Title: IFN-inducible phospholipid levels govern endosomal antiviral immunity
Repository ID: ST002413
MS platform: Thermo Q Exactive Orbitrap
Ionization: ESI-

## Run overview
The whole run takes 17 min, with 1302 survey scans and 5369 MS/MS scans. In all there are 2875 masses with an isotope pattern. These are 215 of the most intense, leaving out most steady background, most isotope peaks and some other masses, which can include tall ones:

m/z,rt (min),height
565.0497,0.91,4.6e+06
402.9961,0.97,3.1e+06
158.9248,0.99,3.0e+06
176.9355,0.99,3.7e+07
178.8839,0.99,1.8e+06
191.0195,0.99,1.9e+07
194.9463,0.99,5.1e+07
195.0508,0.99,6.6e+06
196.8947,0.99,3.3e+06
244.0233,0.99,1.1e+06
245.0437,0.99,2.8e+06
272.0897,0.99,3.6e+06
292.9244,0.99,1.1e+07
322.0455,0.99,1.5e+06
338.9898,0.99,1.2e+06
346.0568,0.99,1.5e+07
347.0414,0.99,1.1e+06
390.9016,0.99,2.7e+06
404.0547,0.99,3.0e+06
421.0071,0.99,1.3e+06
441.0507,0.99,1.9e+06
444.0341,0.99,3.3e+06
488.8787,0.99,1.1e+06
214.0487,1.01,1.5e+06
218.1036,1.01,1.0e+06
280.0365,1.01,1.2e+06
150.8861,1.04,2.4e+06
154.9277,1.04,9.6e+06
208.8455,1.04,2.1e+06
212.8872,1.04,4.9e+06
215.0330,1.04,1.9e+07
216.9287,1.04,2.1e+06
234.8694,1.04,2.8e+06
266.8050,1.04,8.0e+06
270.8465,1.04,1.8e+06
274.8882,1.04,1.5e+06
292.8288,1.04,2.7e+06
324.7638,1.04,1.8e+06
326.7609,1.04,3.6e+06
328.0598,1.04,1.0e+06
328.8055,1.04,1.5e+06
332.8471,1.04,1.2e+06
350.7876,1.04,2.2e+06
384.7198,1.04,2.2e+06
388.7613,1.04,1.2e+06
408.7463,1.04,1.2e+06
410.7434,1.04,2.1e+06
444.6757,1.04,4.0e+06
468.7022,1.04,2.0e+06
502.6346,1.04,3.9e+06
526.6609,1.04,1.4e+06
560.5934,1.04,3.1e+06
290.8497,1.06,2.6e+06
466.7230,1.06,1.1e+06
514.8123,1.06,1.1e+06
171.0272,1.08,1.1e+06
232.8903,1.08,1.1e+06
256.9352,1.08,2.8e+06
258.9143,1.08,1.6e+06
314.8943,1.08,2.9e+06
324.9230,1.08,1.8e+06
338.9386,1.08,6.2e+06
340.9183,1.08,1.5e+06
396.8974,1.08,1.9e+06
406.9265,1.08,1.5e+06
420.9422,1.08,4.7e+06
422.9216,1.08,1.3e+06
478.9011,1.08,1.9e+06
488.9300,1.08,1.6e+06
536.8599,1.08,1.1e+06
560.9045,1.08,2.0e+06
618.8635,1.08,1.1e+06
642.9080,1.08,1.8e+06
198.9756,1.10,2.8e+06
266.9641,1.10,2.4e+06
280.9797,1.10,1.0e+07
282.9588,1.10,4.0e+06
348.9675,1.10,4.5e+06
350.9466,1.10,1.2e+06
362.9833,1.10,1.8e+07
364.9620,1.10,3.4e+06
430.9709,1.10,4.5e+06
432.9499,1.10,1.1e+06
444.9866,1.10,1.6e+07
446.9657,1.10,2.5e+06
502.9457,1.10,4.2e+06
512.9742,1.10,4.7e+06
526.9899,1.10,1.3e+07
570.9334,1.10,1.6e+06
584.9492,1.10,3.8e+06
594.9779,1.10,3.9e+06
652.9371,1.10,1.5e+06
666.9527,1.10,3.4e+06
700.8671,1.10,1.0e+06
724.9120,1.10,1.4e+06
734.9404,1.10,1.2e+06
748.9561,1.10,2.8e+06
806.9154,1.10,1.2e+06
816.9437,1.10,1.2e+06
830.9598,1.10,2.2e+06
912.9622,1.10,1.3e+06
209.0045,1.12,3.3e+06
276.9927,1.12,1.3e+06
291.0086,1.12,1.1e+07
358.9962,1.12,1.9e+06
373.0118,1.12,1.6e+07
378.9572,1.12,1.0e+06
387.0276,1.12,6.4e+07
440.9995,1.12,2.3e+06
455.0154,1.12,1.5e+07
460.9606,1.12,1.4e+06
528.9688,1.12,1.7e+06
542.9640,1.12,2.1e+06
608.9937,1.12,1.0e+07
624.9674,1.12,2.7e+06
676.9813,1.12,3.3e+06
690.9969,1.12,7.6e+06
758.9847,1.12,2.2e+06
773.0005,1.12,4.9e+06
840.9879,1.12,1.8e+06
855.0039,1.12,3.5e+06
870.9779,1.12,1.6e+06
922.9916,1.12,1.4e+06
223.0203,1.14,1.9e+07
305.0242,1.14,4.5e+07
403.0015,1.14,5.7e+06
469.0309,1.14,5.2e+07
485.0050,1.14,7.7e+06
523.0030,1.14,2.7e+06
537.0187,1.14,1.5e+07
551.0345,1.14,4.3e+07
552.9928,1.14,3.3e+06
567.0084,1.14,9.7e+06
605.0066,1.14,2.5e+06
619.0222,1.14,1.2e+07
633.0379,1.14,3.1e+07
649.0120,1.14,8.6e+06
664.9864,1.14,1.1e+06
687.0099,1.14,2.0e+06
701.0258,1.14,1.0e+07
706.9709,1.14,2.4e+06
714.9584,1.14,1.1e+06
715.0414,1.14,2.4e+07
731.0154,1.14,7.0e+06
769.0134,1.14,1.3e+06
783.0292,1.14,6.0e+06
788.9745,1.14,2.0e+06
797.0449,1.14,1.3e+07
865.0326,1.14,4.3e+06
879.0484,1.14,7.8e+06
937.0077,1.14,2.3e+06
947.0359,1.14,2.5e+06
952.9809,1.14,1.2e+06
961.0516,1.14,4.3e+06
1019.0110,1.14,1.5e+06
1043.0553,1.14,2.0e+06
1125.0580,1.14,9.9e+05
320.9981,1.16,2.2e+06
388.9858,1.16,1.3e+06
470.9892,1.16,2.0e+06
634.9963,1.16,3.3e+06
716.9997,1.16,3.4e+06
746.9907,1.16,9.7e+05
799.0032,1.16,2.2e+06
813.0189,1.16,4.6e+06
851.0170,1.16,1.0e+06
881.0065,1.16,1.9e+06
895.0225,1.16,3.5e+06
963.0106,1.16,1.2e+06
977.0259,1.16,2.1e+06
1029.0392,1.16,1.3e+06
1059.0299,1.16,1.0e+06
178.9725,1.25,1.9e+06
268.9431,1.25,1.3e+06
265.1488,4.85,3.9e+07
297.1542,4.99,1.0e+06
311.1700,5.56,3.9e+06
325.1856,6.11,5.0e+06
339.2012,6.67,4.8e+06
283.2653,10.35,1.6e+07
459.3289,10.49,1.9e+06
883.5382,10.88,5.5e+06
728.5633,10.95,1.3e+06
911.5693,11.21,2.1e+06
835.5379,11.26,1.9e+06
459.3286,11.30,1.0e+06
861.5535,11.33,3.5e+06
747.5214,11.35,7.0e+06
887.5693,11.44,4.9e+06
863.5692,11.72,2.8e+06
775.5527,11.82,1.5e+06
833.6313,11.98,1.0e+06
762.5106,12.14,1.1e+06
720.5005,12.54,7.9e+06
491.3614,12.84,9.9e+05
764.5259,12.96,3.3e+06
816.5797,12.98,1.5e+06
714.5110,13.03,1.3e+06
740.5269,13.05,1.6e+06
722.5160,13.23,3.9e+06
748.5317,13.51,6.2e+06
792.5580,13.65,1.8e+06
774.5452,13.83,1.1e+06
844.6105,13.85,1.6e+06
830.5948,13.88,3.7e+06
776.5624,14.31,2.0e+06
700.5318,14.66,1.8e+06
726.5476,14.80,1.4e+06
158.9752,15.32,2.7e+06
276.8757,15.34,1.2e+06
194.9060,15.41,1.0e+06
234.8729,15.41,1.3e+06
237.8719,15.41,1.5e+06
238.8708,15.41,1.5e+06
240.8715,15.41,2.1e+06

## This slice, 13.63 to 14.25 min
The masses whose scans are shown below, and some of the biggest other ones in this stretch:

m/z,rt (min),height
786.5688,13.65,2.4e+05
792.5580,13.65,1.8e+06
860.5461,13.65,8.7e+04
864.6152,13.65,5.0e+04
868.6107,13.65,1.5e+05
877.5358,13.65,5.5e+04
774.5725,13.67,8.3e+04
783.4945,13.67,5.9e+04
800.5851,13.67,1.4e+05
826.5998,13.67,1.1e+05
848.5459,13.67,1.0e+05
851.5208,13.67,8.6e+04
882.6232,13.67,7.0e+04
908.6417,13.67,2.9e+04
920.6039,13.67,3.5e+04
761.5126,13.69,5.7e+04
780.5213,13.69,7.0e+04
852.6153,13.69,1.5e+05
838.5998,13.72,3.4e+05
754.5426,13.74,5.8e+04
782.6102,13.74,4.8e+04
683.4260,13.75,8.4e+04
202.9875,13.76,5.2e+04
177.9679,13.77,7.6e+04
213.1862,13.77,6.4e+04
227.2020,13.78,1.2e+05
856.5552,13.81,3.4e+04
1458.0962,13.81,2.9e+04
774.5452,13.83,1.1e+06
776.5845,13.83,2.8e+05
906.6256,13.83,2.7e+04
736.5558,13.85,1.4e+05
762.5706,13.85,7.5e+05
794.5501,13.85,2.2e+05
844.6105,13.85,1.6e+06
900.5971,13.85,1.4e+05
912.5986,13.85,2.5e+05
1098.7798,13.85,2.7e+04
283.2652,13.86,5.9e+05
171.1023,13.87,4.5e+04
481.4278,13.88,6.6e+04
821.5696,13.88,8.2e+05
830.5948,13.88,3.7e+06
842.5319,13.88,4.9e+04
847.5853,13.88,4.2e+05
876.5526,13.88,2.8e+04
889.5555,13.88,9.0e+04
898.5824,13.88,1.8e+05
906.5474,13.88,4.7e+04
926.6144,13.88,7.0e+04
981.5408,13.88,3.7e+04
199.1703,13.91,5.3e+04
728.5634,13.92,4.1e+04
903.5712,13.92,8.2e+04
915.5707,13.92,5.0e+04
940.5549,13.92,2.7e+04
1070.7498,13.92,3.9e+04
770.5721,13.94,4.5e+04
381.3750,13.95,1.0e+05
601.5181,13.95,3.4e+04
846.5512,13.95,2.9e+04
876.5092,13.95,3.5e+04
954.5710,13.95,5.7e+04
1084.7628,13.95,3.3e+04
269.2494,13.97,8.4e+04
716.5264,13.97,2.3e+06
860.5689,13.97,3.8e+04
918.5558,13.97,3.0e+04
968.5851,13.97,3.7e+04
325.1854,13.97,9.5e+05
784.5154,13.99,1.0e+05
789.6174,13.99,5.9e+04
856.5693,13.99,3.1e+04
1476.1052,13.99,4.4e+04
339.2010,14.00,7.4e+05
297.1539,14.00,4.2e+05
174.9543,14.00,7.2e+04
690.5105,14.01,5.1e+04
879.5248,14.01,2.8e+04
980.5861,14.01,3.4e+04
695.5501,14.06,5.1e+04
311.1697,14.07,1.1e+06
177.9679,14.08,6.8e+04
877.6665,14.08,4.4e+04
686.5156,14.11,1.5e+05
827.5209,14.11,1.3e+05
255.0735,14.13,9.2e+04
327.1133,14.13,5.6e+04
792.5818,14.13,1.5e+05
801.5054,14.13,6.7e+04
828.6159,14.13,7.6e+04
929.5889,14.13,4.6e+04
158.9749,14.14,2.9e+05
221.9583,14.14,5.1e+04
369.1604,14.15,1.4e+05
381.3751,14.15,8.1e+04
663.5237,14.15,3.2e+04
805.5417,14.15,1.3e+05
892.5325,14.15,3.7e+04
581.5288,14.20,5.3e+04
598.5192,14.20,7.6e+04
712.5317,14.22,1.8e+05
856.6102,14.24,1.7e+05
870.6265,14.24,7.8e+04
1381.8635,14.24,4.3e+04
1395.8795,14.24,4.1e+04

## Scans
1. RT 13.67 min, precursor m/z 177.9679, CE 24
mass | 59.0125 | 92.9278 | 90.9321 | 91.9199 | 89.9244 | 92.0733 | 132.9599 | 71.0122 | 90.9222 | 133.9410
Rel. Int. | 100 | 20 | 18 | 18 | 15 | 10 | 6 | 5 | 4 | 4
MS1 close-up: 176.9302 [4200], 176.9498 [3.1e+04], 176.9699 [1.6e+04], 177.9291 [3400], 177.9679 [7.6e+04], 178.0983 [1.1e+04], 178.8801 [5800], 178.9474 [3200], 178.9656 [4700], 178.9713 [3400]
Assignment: Reads as inorganic or metal-containing ion. Confidence 0.80.

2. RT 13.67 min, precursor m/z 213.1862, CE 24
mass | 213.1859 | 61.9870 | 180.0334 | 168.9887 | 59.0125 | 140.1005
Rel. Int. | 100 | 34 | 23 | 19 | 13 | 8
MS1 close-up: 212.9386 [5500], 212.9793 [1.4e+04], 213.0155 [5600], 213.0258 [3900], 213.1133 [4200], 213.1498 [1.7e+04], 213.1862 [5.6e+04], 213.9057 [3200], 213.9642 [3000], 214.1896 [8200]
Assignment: Best ion formula, uncertain: C13H25O2-. The spectrum may be mixed.

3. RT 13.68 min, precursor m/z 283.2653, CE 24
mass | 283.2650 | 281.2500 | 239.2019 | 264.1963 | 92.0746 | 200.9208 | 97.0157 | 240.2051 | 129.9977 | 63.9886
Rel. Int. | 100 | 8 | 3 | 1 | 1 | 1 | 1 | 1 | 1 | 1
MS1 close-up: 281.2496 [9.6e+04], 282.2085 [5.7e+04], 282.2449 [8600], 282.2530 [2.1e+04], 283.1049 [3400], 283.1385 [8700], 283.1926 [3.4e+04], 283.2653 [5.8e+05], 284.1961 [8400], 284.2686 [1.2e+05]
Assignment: The ion is C18H35O2-. Possibly formed in the source.

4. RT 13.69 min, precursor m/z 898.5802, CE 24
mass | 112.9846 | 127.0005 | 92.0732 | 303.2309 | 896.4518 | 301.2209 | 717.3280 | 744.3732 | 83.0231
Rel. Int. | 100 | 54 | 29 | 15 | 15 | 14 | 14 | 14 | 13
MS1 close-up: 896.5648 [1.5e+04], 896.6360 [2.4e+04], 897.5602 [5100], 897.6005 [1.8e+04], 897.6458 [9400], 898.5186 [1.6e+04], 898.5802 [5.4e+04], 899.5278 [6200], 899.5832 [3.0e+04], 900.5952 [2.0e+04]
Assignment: Best ion formula, uncertain: C46H86NNaO12P-. This ion alone may not settle the call.

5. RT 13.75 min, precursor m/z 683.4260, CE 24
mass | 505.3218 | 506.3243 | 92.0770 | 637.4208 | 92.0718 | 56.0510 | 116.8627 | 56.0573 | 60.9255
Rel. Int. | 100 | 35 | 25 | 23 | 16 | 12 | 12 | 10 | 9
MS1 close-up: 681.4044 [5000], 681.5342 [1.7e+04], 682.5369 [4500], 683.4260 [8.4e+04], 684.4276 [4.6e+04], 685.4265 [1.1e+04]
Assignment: Candidate ion formulas, none certain: C34H59N4O10- 0.25.

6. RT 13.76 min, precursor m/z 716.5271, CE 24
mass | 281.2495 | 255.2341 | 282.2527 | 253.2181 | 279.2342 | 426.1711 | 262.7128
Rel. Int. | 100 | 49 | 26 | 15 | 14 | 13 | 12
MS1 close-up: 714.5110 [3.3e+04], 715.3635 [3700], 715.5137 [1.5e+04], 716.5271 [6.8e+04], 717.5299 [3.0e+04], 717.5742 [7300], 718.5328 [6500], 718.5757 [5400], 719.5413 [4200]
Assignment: A weak lead: PE 34:1, C39H76NO8P, [M-H]-. Confidence 0.52.
Peaks: 281.2495 C18H33O2- | 279.2342 C18H31O2- | 255.2341 C16H31O2- | 253.2181 C16H29O2-

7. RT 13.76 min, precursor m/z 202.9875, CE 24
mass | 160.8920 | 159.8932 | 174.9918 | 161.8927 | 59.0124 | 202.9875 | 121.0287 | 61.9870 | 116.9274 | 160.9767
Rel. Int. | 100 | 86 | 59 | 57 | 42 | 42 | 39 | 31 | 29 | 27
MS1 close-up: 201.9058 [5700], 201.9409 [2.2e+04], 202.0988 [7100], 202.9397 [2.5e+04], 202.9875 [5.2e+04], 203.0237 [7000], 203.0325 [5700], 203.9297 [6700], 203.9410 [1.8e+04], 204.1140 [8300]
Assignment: Reads as inorganic or metal-containing ion. Confidence 0.80.

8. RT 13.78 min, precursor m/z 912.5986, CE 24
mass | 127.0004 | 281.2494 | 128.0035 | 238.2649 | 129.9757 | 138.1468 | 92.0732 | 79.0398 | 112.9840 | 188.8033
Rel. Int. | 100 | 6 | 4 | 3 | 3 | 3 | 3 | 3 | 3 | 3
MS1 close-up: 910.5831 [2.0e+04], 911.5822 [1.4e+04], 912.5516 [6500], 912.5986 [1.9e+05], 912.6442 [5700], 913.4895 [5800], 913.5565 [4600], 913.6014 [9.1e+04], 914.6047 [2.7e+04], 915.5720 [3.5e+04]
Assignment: Best ion formula, uncertain: C47H88NNaO12P-. This ion alone may not settle the call.

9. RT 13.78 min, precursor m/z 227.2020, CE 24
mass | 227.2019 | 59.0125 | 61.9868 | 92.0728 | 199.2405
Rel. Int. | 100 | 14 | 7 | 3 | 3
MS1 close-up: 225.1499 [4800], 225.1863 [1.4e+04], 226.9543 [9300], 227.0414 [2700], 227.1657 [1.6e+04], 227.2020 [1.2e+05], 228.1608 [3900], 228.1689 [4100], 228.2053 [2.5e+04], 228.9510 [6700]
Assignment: The ion is C14H27O2-. Possibly formed in the source.

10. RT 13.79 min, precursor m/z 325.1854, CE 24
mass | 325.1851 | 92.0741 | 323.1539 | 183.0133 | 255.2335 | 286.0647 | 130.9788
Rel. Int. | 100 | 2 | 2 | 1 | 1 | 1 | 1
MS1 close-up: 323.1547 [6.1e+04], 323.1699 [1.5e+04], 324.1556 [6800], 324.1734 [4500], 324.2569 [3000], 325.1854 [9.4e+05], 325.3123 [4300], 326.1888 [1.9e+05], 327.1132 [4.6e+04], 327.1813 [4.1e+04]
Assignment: Ion C18H29O3S-, likely [M-H]- of C18H30O3S; structure open.

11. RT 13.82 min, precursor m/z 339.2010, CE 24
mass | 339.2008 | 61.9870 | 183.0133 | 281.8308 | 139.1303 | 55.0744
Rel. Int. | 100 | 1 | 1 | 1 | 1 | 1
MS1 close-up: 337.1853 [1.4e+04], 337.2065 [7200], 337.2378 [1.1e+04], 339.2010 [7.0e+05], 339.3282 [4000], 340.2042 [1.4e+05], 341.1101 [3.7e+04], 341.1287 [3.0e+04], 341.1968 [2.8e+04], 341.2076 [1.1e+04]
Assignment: Best ion formula, uncertain: C19H31O3S-. A better scan would help confirm this.

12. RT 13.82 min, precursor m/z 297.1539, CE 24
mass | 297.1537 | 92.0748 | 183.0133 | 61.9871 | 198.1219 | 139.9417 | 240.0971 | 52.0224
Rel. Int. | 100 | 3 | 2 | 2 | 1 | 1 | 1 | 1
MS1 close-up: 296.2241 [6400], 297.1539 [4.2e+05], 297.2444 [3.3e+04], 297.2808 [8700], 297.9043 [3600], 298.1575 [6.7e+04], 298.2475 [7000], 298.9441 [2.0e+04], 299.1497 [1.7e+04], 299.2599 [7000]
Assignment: The ion is C16H25O3S-. A better scan would help confirm this.

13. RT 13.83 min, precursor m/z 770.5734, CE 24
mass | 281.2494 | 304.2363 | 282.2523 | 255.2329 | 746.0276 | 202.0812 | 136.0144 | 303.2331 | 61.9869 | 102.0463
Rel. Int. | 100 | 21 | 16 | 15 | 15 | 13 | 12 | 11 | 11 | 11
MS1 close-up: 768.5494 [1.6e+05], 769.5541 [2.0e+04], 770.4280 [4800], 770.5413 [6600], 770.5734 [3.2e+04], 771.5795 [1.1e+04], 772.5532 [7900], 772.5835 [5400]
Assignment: Best ion formula, uncertain: C43H81NO8P-. Confidence 0.65.
Peaks: 303.2331 C20H31O2- | 281.2494 C18H33O2- | 255.2329 C16H31O2-

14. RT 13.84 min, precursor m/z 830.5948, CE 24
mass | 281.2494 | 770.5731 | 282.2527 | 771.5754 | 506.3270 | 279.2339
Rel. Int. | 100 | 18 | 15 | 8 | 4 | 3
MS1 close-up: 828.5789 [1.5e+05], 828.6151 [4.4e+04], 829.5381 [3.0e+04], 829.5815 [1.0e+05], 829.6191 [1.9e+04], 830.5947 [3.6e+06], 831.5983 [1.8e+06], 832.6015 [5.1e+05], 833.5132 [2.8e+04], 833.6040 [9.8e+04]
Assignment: Level 3: PC 18:1_18:1 | C44H84NO8P | [M+HCOO]-. Double-bond positions are not determined.
Peaks: 770.5731 C43H81NO8P- loss of C2H4O2 | 506.3270 C25H49NO7P- | 281.2494 C18H33O2-

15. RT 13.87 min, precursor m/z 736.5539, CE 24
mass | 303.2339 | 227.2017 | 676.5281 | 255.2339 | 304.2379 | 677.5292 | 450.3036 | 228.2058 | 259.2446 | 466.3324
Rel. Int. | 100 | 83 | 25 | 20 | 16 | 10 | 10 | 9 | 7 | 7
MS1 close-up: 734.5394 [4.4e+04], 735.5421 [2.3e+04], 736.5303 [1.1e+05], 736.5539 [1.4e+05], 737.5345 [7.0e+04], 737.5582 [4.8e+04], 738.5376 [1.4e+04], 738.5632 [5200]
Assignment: A weak lead: PC O-30:0, C38H78NO7P, [M+HCOO]-. A better scan would help confirm this. Confidence 0.65.
Peaks: 466.3324 C23H49NO6P- | 303.2339 C20H31O2- | 259.2446 C19H31- | 255.2339 C16H31O2- | 227.2017 C14H27O2-

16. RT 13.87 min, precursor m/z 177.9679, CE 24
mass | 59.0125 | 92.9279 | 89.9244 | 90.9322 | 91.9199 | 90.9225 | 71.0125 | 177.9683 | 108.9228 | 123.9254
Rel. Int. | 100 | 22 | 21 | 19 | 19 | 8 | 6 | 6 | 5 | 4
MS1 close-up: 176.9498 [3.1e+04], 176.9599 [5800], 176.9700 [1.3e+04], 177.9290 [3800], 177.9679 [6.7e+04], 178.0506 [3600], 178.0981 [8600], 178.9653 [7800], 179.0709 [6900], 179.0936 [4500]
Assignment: Reads as inorganic or metal-containing ion. Confidence 0.80.

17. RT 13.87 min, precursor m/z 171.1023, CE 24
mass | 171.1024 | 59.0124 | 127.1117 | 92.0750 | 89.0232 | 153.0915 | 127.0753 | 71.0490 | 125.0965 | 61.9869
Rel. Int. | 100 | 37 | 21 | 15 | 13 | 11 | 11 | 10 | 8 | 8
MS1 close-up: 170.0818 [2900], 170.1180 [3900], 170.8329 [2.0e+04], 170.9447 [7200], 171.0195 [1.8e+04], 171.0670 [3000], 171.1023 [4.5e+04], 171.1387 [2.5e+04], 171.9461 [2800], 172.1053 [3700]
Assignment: Losses from the precursor: CO2 to 127.1117. The spectrum may be mixed.

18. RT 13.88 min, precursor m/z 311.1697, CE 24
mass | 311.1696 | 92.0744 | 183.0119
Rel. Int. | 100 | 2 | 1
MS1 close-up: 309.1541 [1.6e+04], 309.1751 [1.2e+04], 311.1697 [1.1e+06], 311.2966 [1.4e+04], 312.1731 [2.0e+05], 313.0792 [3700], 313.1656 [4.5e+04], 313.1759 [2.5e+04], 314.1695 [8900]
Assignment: The ion is C17H27O3S-. A better scan would help confirm this.

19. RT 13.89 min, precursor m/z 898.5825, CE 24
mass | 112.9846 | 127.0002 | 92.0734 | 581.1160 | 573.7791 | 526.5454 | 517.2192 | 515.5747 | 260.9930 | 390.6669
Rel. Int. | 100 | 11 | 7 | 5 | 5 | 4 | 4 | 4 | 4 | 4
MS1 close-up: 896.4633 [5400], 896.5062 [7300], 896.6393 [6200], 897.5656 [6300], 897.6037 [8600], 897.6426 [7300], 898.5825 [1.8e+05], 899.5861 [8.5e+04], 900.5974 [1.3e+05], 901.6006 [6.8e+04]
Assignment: Appears at about the same time as scan 14, and the two masses fit one molecule, C44H84NO8P, as [M+HCOO]- there and [M+HCOO+HCOONa]- here. So this ion is probably C46H86NNaO12P-.

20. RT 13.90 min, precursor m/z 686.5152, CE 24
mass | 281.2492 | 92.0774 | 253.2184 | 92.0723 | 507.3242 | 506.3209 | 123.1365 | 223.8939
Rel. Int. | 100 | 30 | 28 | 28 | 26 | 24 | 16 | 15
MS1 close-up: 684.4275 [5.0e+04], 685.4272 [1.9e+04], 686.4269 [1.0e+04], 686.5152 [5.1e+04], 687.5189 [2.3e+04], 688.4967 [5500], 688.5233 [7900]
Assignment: Ion C38H73NO7P-, likely [M-H]- of C38H74NO7P; structure open. Confidence 0.90. Class: Glycerophospholipids. A better scan would help confirm this.
Peaks: 281.2492 C18H33O2- | 253.2184 C16H29O2- | 92.0723 C3H10NO2-

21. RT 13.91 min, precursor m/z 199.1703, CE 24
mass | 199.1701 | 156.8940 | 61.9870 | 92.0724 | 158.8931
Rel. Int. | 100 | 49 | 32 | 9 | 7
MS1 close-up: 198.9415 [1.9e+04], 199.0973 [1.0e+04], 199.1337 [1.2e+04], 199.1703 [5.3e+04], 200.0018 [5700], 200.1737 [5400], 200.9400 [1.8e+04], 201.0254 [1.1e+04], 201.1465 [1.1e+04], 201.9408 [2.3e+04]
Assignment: Reads as inorganic or metal-containing ion. Confidence 0.80.

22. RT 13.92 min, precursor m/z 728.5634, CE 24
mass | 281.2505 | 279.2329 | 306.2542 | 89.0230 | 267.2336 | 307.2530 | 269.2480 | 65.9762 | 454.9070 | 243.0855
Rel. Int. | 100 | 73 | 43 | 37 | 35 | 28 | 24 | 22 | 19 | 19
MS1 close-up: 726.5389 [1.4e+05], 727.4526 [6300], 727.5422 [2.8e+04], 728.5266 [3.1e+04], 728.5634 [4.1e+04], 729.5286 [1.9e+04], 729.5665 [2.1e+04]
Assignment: Best ion formula, uncertain: C41H79NO7P-.

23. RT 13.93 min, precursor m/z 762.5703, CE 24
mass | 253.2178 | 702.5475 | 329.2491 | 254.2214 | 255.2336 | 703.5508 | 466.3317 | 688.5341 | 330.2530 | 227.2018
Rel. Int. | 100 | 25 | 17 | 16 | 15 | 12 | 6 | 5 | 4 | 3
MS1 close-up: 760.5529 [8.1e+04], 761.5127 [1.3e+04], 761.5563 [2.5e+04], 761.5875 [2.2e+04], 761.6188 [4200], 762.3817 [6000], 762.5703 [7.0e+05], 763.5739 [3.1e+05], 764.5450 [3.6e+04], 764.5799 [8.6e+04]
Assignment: A weak lead: PC O-32:1, C40H80NO7P, [M+HCOO]-. Confidence 0.70.
Peaks: 702.5475 C39H77NO7P- loss of C2H4O2 | 466.3317 C23H49NO6P- | 329.2491 C22H33O2- | 255.2336 C16H31O2- | 253.2178 C16H29O2-

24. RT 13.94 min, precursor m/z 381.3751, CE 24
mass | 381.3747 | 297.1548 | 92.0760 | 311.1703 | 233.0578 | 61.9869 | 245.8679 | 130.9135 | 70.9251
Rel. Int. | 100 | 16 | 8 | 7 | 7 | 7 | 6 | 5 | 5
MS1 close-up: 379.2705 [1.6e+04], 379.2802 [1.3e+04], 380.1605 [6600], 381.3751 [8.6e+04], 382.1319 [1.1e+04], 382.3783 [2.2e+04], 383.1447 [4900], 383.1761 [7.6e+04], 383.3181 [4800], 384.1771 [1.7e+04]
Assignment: Best ion formula, uncertain: C25H49O2-.

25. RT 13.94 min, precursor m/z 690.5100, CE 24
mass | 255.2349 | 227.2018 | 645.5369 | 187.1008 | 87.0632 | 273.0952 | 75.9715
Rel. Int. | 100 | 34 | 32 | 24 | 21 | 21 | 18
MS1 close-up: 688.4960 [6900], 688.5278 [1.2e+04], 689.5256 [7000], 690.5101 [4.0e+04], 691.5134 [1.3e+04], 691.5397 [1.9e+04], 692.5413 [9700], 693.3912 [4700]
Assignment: Best ion formula, uncertain: C37H73NO8P-. A better scan would help confirm this.

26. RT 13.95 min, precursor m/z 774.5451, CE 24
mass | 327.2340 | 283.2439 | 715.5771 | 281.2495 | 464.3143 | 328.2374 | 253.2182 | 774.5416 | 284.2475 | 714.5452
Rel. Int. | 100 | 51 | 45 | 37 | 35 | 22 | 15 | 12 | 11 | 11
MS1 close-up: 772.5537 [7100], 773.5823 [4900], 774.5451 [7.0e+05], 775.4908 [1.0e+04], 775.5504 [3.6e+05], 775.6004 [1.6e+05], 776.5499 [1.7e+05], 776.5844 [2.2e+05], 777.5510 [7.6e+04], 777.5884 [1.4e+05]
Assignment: C45H78NO7P, [M-H]-: PE O-40:7 or an isomer (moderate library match). Sum composition; the individual chains are not resolved.
Peaks: 774.5416 C45H77NO7P- (precursor) | 327.2340 C22H31O2- | 283.2439 C21H31-

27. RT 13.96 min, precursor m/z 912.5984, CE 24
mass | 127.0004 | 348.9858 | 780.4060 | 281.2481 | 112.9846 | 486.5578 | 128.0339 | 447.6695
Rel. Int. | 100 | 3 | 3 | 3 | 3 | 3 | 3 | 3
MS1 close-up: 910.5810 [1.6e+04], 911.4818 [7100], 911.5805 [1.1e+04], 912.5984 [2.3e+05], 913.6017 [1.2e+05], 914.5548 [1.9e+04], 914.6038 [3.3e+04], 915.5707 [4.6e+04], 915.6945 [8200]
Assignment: The ion is C47H88NNaO12P-. This ion alone may not settle the call.

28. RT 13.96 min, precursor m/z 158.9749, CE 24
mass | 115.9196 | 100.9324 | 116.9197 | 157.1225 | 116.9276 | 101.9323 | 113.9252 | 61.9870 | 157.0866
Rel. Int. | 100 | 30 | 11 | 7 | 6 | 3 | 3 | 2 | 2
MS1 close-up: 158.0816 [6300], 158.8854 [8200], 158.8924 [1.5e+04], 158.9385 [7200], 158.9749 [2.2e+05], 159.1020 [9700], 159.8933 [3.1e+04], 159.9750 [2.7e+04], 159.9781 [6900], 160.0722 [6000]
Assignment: Reads as inorganic or metal-containing ion. Confidence 0.80.

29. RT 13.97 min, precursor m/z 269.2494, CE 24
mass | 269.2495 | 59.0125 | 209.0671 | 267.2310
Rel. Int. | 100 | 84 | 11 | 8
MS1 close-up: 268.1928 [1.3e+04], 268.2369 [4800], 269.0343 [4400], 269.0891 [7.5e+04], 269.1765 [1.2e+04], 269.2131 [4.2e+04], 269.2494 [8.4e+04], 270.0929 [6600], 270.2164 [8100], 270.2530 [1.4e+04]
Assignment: The ion is C17H33O2-. A better scan would help confirm this. The spectrum may be mixed.

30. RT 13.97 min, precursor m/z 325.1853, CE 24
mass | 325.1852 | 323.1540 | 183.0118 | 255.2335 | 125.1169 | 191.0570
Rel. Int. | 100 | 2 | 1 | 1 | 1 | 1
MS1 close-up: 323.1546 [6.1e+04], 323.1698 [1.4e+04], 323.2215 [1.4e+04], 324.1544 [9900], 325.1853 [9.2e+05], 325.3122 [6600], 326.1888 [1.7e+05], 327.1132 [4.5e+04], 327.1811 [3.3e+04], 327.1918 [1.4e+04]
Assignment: Ion C18H29O3S-, likely [M-H]- of C18H30O3S; structure open.

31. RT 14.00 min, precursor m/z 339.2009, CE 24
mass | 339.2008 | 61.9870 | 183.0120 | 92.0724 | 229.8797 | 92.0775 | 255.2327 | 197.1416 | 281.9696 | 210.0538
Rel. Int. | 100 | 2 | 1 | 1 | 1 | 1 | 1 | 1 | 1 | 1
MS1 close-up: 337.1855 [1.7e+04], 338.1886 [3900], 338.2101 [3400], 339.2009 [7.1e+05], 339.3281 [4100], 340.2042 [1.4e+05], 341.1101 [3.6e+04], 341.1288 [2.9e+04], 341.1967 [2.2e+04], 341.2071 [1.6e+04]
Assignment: Best ion formula, uncertain: C19H31O3S-. A better scan would help confirm this.

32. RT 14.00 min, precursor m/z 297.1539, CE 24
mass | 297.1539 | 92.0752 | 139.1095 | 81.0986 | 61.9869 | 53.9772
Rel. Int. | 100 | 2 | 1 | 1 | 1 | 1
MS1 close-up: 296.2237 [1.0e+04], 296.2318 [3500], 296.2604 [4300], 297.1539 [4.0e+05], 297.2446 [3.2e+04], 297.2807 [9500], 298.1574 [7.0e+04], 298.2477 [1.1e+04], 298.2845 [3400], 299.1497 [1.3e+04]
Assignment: The ion is C16H25O3S-. A better scan would help confirm this.

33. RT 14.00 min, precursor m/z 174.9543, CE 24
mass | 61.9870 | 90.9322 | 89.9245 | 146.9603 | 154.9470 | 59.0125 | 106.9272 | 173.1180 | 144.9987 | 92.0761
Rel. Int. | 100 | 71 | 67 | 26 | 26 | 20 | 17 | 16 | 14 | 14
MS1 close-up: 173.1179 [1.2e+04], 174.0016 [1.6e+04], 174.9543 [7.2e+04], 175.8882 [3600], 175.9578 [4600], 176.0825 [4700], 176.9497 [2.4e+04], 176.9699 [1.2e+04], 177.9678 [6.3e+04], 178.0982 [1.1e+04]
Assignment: Reads as inorganic or metal-containing ion. Confidence 0.80.

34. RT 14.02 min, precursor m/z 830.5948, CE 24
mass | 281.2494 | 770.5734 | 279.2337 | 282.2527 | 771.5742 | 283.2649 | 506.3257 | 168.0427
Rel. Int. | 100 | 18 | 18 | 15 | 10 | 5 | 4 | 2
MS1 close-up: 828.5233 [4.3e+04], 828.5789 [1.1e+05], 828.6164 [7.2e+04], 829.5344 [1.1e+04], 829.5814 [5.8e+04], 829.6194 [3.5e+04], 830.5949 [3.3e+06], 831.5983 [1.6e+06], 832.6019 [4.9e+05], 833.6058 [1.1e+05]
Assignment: Level 3: PC 18:1_18:1 | C44H84NO8P | [M+HCOO]-. Double-bond positions are not determined.
Peaks: 770.5734 C43H81NO8P- loss of C2H4O2 | 283.2649 C18H35O2- | 281.2494 C18H33O2- | 279.2337 C18H31O2-

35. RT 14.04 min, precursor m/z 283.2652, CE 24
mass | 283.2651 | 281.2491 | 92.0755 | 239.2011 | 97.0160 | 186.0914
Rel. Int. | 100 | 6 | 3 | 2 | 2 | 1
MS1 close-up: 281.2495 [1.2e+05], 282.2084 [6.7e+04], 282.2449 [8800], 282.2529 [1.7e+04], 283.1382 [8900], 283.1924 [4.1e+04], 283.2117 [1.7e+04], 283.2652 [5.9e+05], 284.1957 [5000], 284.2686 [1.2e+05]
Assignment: The ion is C18H35O2-. Possibly formed in the source.

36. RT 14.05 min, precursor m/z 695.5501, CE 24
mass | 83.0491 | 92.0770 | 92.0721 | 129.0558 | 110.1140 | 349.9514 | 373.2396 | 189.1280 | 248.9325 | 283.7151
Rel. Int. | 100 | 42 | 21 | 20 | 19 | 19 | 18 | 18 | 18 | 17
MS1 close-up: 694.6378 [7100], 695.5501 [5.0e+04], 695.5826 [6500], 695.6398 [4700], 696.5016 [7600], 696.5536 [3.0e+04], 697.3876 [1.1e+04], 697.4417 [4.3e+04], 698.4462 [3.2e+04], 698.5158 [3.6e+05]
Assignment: No annotation.

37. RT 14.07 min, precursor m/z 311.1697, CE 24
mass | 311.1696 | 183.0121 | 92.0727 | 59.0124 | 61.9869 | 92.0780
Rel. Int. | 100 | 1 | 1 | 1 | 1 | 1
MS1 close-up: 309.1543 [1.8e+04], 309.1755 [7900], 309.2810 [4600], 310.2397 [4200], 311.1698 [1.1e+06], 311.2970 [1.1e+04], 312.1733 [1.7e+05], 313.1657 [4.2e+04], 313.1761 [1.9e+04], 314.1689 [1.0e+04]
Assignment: The ion is C17H27O3S-.

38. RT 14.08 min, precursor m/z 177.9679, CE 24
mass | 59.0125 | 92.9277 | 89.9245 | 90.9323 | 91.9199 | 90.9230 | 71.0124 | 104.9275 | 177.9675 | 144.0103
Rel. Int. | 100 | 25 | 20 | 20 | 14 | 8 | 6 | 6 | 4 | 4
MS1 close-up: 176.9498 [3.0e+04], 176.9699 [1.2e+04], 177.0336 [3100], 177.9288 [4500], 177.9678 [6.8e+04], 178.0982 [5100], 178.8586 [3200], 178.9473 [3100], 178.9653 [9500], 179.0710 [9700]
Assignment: Reads as inorganic or metal-containing ion. Confidence 0.80.

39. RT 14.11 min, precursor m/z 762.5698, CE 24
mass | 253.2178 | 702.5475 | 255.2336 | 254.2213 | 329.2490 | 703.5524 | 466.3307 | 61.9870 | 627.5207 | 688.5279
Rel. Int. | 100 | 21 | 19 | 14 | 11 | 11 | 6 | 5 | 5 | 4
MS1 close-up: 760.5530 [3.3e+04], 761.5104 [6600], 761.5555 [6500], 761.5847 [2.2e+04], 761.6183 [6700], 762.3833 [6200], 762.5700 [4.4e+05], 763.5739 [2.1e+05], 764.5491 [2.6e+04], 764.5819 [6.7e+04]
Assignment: A weak lead: PC O-32:1, C40H80NO7P, [M+HCOO]-. Confidence 0.69.
Peaks: 702.5475 C39H77NO7P- loss of C2H4O2 | 466.3307 C23H49NO6P- | 329.2490 C22H33O2- | 255.2336 C16H31O2- | 253.2178 C16H29O2-

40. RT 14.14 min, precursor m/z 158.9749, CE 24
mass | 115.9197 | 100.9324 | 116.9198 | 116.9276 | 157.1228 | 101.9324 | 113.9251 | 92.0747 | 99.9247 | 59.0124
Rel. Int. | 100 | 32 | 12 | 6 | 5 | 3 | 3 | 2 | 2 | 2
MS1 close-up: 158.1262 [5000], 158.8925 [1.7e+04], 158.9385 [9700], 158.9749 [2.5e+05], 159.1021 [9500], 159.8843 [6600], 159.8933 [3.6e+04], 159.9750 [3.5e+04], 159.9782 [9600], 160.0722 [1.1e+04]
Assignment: Reads as inorganic or metal-containing ion. Confidence 0.80.

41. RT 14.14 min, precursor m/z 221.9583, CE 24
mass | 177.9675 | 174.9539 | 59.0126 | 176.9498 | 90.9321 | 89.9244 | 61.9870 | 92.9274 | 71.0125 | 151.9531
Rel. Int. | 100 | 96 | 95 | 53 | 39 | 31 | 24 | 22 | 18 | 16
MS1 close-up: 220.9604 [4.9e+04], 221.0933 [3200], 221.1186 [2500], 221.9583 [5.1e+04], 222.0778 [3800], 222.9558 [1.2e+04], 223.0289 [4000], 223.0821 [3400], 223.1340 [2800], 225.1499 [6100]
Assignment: Reads as inorganic or metal-containing ion. Confidence 0.80.

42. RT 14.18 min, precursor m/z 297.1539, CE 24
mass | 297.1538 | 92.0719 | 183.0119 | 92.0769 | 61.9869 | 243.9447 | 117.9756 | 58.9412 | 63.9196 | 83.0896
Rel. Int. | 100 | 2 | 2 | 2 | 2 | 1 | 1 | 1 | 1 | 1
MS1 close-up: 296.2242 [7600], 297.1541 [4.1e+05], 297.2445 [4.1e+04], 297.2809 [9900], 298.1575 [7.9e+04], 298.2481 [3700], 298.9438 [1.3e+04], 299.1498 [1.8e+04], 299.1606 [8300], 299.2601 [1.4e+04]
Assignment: The ion is C16H25O3S-. A better scan would help confirm this.

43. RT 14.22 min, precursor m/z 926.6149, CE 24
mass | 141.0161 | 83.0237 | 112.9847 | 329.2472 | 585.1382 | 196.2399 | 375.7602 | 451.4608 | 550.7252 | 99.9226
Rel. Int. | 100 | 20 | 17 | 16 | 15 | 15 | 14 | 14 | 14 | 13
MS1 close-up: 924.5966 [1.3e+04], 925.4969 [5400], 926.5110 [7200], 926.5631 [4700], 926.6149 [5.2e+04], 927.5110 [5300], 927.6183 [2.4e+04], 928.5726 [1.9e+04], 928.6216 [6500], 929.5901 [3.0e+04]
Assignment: Best ion formula, uncertain: C50H89NO12P-. This ion alone may not settle the call. Much of the strong signal is not assigned to this ion.

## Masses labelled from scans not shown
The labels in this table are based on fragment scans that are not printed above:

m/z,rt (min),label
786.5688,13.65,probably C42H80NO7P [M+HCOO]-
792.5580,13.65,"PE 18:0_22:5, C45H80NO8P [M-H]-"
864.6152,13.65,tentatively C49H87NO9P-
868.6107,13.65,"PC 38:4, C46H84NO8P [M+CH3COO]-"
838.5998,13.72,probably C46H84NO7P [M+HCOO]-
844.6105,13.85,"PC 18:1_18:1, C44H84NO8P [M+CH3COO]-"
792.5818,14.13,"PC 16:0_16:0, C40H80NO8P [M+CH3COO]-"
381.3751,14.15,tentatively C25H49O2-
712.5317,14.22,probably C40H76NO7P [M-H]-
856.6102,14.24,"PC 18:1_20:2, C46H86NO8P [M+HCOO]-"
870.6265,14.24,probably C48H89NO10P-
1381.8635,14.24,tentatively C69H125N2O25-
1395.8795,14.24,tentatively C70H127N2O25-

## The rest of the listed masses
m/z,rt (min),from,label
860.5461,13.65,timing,probably [M-H+HCOONa]- of the molecule that gives 792.5580 (PE 18:0_22:5)
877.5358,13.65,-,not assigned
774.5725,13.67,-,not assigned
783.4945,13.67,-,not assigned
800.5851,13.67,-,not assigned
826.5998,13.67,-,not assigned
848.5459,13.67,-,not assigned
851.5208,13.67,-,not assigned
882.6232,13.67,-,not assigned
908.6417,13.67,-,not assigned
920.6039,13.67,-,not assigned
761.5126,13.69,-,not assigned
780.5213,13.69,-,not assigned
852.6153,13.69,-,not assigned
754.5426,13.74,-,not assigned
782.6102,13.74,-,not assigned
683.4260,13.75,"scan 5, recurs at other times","not assigned (perhaps background, or a peak's tail)"
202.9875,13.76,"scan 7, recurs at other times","probably an inorganic or metal-containing ion (perhaps background, or a peak's tail)"
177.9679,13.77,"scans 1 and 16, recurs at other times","probably an inorganic or metal-containing ion (perhaps background, or a peak's tail)"
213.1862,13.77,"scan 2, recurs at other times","tentatively C13H25O2- (the spectrum may be mixed) (perhaps background, or a peak's tail)"
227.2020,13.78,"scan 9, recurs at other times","probably C14H27O2- (perhaps background, or a peak's tail)"
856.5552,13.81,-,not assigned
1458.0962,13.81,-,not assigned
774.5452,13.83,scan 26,"tentatively PE O-40:7 or an isomer, C45H78NO7P [M-H]-"
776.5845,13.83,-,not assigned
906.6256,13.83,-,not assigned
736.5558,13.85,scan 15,"tentatively PC O-30:0, C38H78NO7P [M+HCOO]-"
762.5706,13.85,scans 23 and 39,"tentatively PC O-32:1, C40H80NO7P [M+HCOO]-"
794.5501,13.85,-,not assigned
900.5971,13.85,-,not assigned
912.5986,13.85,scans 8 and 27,tentatively C47H88NNaO12P-
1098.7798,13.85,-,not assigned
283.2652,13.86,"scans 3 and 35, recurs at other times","probably C18H35O2- (perhaps background, or a peak's tail)"
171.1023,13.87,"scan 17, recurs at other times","not assigned (perhaps background, or a peak's tail)"
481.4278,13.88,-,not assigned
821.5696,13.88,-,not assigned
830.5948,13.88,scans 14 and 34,"PC 18:1_18:1, C44H84NO8P [M+HCOO]-"
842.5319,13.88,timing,probably [M-H+HCOONa]- of the molecule that gives 774.5452 (tentatively PE O-40:7 or an isomer)
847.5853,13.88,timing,probably [M+NO3]- of the molecule that gives 830.5948 (PC 18:1_18:1)
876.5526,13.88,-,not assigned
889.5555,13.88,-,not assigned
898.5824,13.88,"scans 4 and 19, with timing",probably [M+HCOO+HCOONa]- of the molecule that gives 830.5948 (PC 18:1_18:1)
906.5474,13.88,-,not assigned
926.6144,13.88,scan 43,tentatively C50H89NO12P- (the spectrum may be mixed)
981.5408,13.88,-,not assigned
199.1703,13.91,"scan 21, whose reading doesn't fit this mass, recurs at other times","not assigned (perhaps background, or a peak's tail)"
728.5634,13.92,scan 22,tentatively C41H79NO7P-
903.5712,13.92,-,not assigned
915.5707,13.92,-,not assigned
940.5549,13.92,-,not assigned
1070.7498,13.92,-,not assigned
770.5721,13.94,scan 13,tentatively C43H81NO8P-
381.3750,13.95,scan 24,tentatively C25H49O2-
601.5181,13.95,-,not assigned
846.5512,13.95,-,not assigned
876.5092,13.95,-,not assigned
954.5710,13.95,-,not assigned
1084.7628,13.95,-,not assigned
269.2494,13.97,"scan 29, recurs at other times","probably C17H33O2- (the spectrum may be mixed) (perhaps background, or a peak's tail)"
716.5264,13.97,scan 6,"tentatively PE 34:1, C39H76NO8P [M-H]-"
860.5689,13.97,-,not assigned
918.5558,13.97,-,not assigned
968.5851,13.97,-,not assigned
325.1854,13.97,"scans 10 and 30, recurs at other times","probably C18H30O3S [M-H]- (perhaps background, or a peak's tail)"
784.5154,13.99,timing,probably [M-H+HCOONa]- of the molecule that gives 716.5264 (tentatively PE 34:1)
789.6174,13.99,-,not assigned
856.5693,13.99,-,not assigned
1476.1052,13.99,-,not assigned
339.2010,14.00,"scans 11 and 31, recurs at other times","tentatively C19H31O3S- (perhaps background, or a peak's tail)"
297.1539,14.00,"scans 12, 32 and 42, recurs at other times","probably C16H25O3S- (perhaps background, or a peak's tail)"
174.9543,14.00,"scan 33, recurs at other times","probably an inorganic or metal-containing ion (perhaps background, or a peak's tail)"
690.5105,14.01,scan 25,tentatively C37H73NO8P-
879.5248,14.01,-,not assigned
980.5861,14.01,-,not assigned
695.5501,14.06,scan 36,not assigned
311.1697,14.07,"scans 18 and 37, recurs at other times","probably C17H27O3S- (perhaps background, or a peak's tail)"
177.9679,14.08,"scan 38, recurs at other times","probably an inorganic or metal-containing ion (perhaps background, or a peak's tail)"
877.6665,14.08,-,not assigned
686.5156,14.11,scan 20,probably C38H74NO7P [M-H]-
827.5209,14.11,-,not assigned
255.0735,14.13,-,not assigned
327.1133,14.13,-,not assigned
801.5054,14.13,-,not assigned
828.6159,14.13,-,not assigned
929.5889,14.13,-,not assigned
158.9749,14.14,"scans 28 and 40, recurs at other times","probably an inorganic or metal-containing ion (perhaps background, or a peak's tail)"
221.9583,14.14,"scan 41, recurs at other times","probably an inorganic or metal-containing ion (perhaps background, or a peak's tail)"
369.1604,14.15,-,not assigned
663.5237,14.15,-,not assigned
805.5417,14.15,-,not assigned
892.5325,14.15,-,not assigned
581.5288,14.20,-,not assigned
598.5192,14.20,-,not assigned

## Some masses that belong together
- At 13.65 min, 2 masses probably come from one molecule, PE 18:0_22:5 (C45H80NO8P): 792.5580 [M-H]- and 860.5461 [M-H+HCOONa]-.
- At 13.83 min, 2 masses probably come from one molecule, tentatively PE O-40:7 or an isomer (C45H78NO7P): 774.5452 [M-H]- and 842.5319 [M-H+HCOONa]-.
- At 13.88 min, 3 masses probably come from one molecule, PC 18:1_18:1 (C44H84NO8P): 830.5948 [M+HCOO]-, 847.5853 [M+NO3]- and 898.5824 [M+HCOO+HCOONa]-.
- At 13.97 min, 2 masses probably come from one molecule, tentatively PE 34:1 (C39H76NO8P): 716.5264 [M-H]- and 784.5154 [M-H+HCOONa]-.